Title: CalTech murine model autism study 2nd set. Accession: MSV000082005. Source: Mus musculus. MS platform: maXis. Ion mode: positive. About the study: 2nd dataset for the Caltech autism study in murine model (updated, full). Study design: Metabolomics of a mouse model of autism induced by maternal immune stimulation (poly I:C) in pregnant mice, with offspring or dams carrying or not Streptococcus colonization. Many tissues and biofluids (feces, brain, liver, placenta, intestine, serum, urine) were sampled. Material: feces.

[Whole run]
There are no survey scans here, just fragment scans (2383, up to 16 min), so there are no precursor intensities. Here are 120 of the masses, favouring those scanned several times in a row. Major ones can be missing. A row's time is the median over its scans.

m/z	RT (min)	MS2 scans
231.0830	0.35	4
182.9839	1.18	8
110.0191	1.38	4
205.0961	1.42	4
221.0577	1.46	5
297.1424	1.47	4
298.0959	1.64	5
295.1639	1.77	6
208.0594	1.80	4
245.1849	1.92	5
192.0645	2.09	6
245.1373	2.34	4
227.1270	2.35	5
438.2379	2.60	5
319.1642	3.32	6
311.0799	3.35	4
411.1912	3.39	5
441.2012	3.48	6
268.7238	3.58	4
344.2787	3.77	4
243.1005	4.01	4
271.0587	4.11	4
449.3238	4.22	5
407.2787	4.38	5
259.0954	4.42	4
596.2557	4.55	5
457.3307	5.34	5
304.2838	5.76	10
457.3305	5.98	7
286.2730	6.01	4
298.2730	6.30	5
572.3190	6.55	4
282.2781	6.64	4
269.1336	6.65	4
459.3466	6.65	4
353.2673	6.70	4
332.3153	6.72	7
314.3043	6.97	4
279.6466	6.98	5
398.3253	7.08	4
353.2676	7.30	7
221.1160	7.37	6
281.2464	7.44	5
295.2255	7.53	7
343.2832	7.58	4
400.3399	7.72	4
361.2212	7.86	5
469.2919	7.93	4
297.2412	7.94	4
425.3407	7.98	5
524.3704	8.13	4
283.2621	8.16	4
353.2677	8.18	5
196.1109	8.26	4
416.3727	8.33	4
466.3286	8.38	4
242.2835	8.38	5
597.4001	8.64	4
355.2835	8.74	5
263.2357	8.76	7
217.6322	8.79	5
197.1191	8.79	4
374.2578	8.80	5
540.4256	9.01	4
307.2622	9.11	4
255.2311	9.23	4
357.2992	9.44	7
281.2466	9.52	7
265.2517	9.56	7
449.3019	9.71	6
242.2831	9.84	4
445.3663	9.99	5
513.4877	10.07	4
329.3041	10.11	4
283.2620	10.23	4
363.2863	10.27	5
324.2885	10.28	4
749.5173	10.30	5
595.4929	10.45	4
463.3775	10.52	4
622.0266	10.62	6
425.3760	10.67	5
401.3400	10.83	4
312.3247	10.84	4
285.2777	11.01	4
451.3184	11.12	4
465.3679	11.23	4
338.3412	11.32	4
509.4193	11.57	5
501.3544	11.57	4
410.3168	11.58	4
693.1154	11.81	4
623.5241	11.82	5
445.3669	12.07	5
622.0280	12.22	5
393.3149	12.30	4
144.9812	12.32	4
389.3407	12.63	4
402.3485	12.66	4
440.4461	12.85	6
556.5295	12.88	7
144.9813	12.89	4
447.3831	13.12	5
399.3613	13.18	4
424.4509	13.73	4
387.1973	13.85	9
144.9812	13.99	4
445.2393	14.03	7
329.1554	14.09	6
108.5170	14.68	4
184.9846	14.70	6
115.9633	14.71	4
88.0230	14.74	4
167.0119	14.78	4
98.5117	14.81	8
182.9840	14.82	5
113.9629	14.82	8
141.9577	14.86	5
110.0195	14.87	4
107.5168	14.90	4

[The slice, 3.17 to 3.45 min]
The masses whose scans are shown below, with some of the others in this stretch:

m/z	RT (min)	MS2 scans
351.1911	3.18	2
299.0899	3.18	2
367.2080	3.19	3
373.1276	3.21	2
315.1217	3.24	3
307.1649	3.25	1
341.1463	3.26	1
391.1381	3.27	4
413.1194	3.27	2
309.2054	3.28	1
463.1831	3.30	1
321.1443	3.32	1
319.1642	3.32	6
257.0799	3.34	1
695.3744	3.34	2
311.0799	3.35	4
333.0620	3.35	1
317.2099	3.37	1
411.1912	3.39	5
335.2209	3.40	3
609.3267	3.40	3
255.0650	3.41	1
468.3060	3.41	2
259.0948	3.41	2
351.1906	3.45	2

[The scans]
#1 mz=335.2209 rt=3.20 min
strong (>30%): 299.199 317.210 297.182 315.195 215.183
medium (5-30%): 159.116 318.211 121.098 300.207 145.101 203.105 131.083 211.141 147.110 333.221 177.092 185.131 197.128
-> Ion C20H31O4+, likely [M+H]+ of C20H30O4; structure open.

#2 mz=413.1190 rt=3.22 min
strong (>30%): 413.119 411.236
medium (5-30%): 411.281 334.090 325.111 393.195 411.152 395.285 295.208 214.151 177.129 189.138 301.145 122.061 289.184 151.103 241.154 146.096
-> Tentative composition C20H22NaO8+. This scan alone may not settle the call.

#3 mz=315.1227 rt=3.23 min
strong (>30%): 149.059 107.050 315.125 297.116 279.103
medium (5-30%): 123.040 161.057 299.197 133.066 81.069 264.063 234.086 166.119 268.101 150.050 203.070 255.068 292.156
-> Low-mass fragments fit 107.050 C7H7O+, 81.069 C6H9+.

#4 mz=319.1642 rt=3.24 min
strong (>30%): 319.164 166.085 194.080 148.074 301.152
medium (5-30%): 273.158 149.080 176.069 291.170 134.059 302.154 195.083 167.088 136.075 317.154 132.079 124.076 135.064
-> Ion C17H23N2O4+, likely [M+H]+ of C17H22N2O4; structure open.
Assigned peaks:
319.164 = C17H23N2O4+ precursor
301.152 = C17H21N2O3+
291.170 = C16H23N2O3+
273.158 = C16H21N2O2+
194.080 = C10H12NO3+
176.069 = C10H10NO2+
166.085 = C9H12NO2+
148.074 = C9H10NO+
136.075 = C8H10NO+
134.059 = C8H8NO+
124.076 = C7H10NO+

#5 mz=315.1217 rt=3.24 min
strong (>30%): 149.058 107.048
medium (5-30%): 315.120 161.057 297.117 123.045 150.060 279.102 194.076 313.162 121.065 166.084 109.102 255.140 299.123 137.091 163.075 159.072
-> Ion C18H19O5+, likely [M+H]+ of C18H18O5; structure open.
Possible structures for C18H18O5 [M+H]+ (probability):
4'-Hydroxyenterolactone, O=C1OCC(Cc2ccc(O)c(O)c2)C1Cc1cccc(O)c1 (14%)
2'-Hydroxyenterolactone, O=C1OCC(Cc2cccc(O)c2O)C1Cc1cccc(O)c1 (6%)
6'-Hydroxyenterolactone, O=C1OCC(Cc2cc(O)ccc2O)C1Cc1cccc(O)c1 (3%)
something else (77%)
Assigned peaks:
315.120 = C18H19O5+ precursor
279.102 = C18H15O3+
163.075 = C10H11O2+
149.058 = C9H9O2+
109.102 = C8H13+
107.048 = C7H7O+

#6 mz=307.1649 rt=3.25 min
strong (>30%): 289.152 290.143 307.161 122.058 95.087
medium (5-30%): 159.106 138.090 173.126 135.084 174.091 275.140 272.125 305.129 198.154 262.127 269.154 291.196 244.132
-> Neutral losses: H2O to 289.152.

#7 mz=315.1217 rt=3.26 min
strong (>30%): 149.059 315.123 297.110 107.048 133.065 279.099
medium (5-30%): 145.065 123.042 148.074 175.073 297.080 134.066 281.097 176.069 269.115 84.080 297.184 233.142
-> Ion C18H19O5+, likely [M+H]+ of C18H18O5; structure open. Class: Furanoid lignans.
Possible structures for C18H18O5 [M+H]+ (probability):
2'-Hydroxyenterolactone, O=C1OCC(Cc2cccc(O)c2O)C1Cc1cccc(O)c1 (20%)
5-Hydroxyenterolactone, O=C1OCC(Cc2cccc(O)c2)C1Cc1cc(O)cc(O)c1 (9%)
6-Hydroxyenterolactone, O=C1OCC(Cc2cccc(O)c2)C1Cc1cc(O)ccc1O (8%)
6'-Hydroxyenterolactone, O=C1OCC(Cc2cc(O)ccc2O)C1Cc1cccc(O)c1 (5%)
2-Hydroxyenterolactone, O=C1OCC(Cc2cccc(O)c2)C1Cc1cccc(O)c1O (4%)
something else (54%)
Assigned peaks:
315.123 = C18H19O5+ precursor
297.110 = C18H17O4+
279.099 = C18H15O3+
269.115 = C17H17O3+
175.073 = C11H11O2+
149.059 = C9H9O2+
123.042 = C7H7O2+
107.048 = C7H7O+

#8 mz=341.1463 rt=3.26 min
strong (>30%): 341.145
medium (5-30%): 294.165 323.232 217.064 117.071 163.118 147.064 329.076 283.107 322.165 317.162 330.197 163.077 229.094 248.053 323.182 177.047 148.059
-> Appears at about the same time as scan 4, and together they fit one molecule, C17H22N2O4, as [M+H]+ there and [M+Na]+ here. So this ion is probably C17H22N2NaO4+.

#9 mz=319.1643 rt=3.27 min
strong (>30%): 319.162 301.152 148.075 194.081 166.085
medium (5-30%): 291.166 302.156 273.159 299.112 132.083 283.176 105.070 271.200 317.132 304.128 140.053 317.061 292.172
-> Ion C17H23N2O4+, likely [M+H]+ of C17H22N2O4; structure open.
Assigned peaks:
319.162 = C17H23N2O4+ precursor
301.152 = C17H21N2O3+
273.159 = C16H21N2O2+
194.081 = C10H12NO3+
166.085 = C9H12NO2+
148.075 = C9H10NO+
105.070 = C8H9+

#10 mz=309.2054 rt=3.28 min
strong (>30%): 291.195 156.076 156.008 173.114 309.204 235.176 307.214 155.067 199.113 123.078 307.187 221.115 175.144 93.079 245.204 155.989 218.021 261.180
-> Tentative composition C18H29O4+. Some main peaks are unassigned, so the spectrum may be mixed.

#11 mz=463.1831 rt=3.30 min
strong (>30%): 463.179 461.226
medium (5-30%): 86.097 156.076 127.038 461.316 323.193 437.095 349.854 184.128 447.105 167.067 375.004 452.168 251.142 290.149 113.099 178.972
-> Tentative composition C24H28N2NaO6+. Another ion of the same compound would help confirm this.

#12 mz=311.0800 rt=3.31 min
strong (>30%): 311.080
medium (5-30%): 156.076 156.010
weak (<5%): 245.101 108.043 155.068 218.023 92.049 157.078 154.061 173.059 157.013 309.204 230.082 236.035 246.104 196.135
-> Sulfadimethoxine, C12H14N4O4S, [M+H]+, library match (level 2). SMILES COc1cc(NS(=O)(=O)c2ccc(N)cc2)nc(OC)n1 The isomer Sulfadoxine (COc1ncnc(NS(=O)(=O)c2ccc(N)cc2)c1OC) fits about as well. Class: Benzenoids > Benzene and substituted derivatives.
Assigned peaks:
311.080 = C12H15N4O4S+ precursor
245.101 = C12H13N4O2+
218.023 = C6H8N3O4S+
156.076 = C6H10N3O2+
156.010 = C6H6NO2S+
155.068 = C6H9N3O2+•
108.043 = C6H6NO+
92.049 = C6H6N+

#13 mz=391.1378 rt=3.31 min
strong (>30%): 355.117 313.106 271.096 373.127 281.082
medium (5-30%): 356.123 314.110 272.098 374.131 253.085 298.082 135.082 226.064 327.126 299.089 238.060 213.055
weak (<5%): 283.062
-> Ion C20H23O8+, likely [M+H]+ of C20H22O8; structure open.
Possible structures for C20H22O8 [M+H]+ (probability):
COc1cc(CCC(=O)O)cc(-c2cc(CCC(=O)O)cc(OC)c2O)c1O (30%)
COc1ccc(-c2c(CCC(=O)O)cc(OC)c(OC)c2OC)c(C(=O)O)c1 (4%)
something else (66%)
Assigned peaks:
373.127 = C20H21O7+
355.117 = C20H19O6+
313.106 = C18H17O5+
299.089 = C17H15O5+
271.096 = C16H15O4+
253.085 = C16H13O3+
213.055 = C13H9O3+

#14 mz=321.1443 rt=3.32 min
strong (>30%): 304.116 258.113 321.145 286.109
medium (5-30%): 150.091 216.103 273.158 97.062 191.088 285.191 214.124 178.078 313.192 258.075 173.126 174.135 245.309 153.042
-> Neutral losses: NH3 to 304.116.

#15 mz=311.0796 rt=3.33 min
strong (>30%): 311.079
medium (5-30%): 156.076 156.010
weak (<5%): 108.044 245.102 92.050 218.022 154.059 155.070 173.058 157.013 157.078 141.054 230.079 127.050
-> Sulfadimethoxine, COc1cc(NS(=O)(=O)c2ccc(N)cc2)nc(OC)n1 or a close isomer (C12H14N4O4S, [M+H]+). Class: Benzene and substituted derivatives.
Possible structures for C12H14N4O4S [M+H]+ (probability):
Sulfadimethoxine, COc1cc(NS(=O)(=O)c2ccc(N)cc2)nc(OC)n1 (40%)
sulphamoprine, COc1cc(OC)nc(NS(=O)(=O)c2ccc(N)cc2)n1 (9%)
Sulfadoxine, COc1ncnc(NS(=O)(=O)c2ccc(N)cc2)c1OC (5%)
something else (46%)
Assigned peaks:
311.079 = C12H15N4O4S+ precursor
245.102 = C12H13N4O2+
218.022 = C6H8N3O4S+
156.076 = C6H10N3O2+
156.010 = C6H6NO2S+
155.070 = C8H11O3+
108.044 = C6H6NO+
92.050 = C6H6N+

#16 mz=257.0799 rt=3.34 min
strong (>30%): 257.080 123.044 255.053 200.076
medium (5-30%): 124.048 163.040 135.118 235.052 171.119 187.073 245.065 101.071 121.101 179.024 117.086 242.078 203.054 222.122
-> Ion C15H13O4+, likely [M+H]+ of C15H12O4; structure open.

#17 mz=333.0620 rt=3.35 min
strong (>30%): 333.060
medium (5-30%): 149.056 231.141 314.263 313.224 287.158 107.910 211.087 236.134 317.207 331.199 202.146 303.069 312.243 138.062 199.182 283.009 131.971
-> Elutes with scan 12, and together they fit one molecule, C12H14N4O4S, as [M+H]+ there and [M+Na]+ here. So this ion is probably C12H14N4NaO4S+.

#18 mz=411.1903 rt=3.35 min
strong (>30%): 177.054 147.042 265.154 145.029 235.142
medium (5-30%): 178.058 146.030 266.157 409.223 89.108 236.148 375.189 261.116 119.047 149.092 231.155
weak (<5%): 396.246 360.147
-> Ion C23H27N2O5+, likely [M+H]+ of C23H26N2O5; structure open. This scan alone may not settle the call.
Possible structures for C23H26N2O5 [M+H]+ (probability):
COc1cc(C=CC(=O)NCCCCNC(=O)C=Cc2ccc(O)cc2)ccc1O (34%)
Coumaroyl feruloylputrescine, COc1cc(C=CC(=O)N(CCCCN)C(=O)C=Cc2ccc(O)cc2)ccc1O (5%)
something else (61%)
Assigned peaks:
265.154 = C14H21N2O3+
235.142 = C13H19N2O2+
177.054 = C10H9O3+
149.092 = C5H13N2O3+

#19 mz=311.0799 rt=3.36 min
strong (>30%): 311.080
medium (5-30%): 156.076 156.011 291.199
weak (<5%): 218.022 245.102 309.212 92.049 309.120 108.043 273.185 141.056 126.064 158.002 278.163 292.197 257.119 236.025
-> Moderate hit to Sulfadimethoxine, COc1cc(NS(=O)(=O)c2ccc(N)cc2)nc(OC)n1; C12H14N4O4S as [M+H]+. The formula is firmer than the structure. Alternative with the same formula: Sulfadoxine (COc1ncnc(NS(=O)(=O)c2ccc(N)cc2)c1OC). Compound class: Benzenoids > Benzene and substituted derivatives.
Assigned peaks:
311.080 = C12H15N4O4S+ precursor
245.102 = C12H13N4O2+
218.022 = C6H8N3O4S+
156.076 = C6H10N3O2+
156.011 = C6H6NO2S+
108.043 = C6H6NO+
92.049 = C6H6N+

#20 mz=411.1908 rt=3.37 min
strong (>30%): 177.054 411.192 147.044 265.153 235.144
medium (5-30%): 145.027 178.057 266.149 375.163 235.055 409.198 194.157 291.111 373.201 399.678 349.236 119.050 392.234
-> Ion C23H27N2O5+, likely [M+H]+ of C23H26N2O5; structure open. Class: Cinnamic acids and derivatives.
Possible structures for C23H26N2O5 [M+H]+ (probability):
COc1cc(C=CC(=O)NCCCCNC(=O)C=Cc2ccc(O)cc2)ccc1O (38%)
Coumaroyl feruloylputrescine, COc1cc(C=CC(=O)N(CCCCN)C(=O)C=Cc2ccc(O)cc2)ccc1O (6%)
something else (56%)
Assigned peaks:
411.192 = C23H27N2O5+ precursor
291.111 = C18H15N2O2+
266.149 = C15H22O4+•
265.153 = C14H21N2O3+
235.144 = C13H19N2O2+
177.054 = C10H9O3+
147.044 = C9H7O2+
145.027 = C9H5O2+

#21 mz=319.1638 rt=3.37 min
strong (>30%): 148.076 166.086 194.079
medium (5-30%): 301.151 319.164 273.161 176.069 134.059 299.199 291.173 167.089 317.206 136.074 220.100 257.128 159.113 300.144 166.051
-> Ion C17H23N2O4+, likely [M+H]+ of C17H22N2O4; structure open.
Assigned peaks:
319.164 = C17H23N2O4+ precursor
301.151 = C17H21N2O3+
257.128 = C15H17N2O2+
194.079 = C10H12NO3+
176.069 = C10H10NO2+
166.086 = C9H12NO2+
159.113 = C7H15N2O2+
148.076 = C9H10NO+
136.074 = C8H10NO+
134.059 = C8H8NO+

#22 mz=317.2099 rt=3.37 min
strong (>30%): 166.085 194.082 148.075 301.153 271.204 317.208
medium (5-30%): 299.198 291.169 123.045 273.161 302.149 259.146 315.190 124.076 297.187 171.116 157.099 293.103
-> Tentative composition C20H29O3+. Some main peaks are unassigned, so the spectrum may be mixed.

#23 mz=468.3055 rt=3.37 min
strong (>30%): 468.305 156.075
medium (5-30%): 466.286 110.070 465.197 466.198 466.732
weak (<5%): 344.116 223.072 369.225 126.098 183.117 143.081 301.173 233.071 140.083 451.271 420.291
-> Tentative composition C22H47NO7P+. This scan alone may not settle the call.

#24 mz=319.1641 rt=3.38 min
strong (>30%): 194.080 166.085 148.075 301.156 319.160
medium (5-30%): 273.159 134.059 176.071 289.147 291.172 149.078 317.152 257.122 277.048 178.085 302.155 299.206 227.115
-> Ion C17H23N2O4+, likely [M+H]+ of C17H22N2O4; structure open.
Assigned peaks:
319.160 = C17H23N2O4+ precursor
273.159 = C16H21N2O2+
227.115 = C14H15N2O+
194.080 = C10H12NO3+
178.085 = C10H12NO2+
176.071 = C10H10NO2+
166.085 = C9H12NO2+
148.075 = C9H10NO+
134.059 = C8H8NO+

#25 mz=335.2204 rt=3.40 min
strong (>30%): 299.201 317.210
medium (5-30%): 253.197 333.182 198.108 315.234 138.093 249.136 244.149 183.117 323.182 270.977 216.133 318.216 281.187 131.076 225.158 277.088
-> Ion C20H31O4+, likely [M+H]+ of C20H30O4; structure open.

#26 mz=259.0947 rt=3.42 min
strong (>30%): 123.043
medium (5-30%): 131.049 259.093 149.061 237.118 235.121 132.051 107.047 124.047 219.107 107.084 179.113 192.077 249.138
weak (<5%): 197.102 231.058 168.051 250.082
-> Tentative composition C15H15O4+. This scan alone may not settle the call.
Assigned peaks:
259.093 = C15H15O4+ precursor
131.049 = C9H7O+
123.043 = C7H7O2+

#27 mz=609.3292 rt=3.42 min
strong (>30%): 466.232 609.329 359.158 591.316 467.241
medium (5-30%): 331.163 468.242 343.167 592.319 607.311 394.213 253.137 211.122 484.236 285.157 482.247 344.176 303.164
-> Ion C33H45N4O7+, likely [M+H]+ of C33H44N4O7; structure open. Class: Tetrapyrroles and derivatives.
Assigned peaks:
609.329 = C33H45N4O7+ precursor
591.316 = C33H43N4O6+
484.236 = C30H32N2O4+•
467.241 = C28H35O6+
466.232 = C26H32N3O5+
359.158 = C19H23N2O5+
343.167 = C24H23O2+
331.163 = C18H23N2O4+
303.164 = C12H23N4O5+
285.157 = C17H21N2O2+
253.137 = C9H21N2O6+
211.122 = C14H15N2+

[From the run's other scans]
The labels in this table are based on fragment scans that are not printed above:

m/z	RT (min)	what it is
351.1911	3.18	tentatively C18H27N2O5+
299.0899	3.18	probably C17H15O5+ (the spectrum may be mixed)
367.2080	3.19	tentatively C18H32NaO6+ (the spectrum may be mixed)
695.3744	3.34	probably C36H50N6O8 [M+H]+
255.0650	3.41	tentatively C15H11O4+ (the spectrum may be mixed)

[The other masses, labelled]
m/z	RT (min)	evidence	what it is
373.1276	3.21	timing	probably [M+H-H2O]+ of the molecule that gives 391.1381 (C20H22O8)
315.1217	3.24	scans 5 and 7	probably C18H18O5 [M+H]+
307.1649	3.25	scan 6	no label
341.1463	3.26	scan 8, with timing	probably [M+Na]+ of the molecule that gives 319.1642 (C17H22N2O4)
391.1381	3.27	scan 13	probably C20H22O8 [M+H]+
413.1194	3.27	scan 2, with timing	probably [M+Na]+ of the molecule that gives 391.1381 (C20H22O8)
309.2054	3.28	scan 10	tentatively C18H29O4+ (the spectrum may be mixed)
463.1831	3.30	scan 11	tentatively C24H28N2NaO6+
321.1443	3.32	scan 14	no label
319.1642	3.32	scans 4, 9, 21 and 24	probably C17H22N2O4 [M+H]+
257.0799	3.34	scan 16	probably C15H12O4 [M+H]+
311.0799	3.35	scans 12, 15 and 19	putatively Sulfadimethoxine or an isomer, C12H14N4O4S [M+H]+, often an added standard
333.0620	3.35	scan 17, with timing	probably [M+Na]+ of the molecule that gives 311.0799 (putatively Sulfadimethoxine or an isomer), often an added standard
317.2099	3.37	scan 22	tentatively C20H29O3+ (the spectrum may be mixed)
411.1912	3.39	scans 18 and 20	probably C23H26N2O5 [M+H]+
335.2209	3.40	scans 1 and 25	probably C20H30O4 [M+H]+
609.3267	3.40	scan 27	probably C33H44N4O7 [M+H]+
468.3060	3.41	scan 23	tentatively C22H47NO7P+
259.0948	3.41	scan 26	tentatively C15H15O4+
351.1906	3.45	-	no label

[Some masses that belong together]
- At 3.27 min, 3 masses probably come from one molecule, C20H22O8: 391.1381 [M+H]+, 413.1194 [M+Na]+ and 373.1276 [M+H-H2O]+.
- At 3.32 min, 2 masses probably come from one molecule, C17H22N2O4: 319.1642 [M+H]+ and 341.1463 [M+Na]+.
- At 3.35 min, 2 masses probably come from one molecule, putatively Sulfadimethoxine or an isomer (C12H14N4O4S), often an added standard: 311.0799 [M+H]+ and 333.0620 [M+Na]+.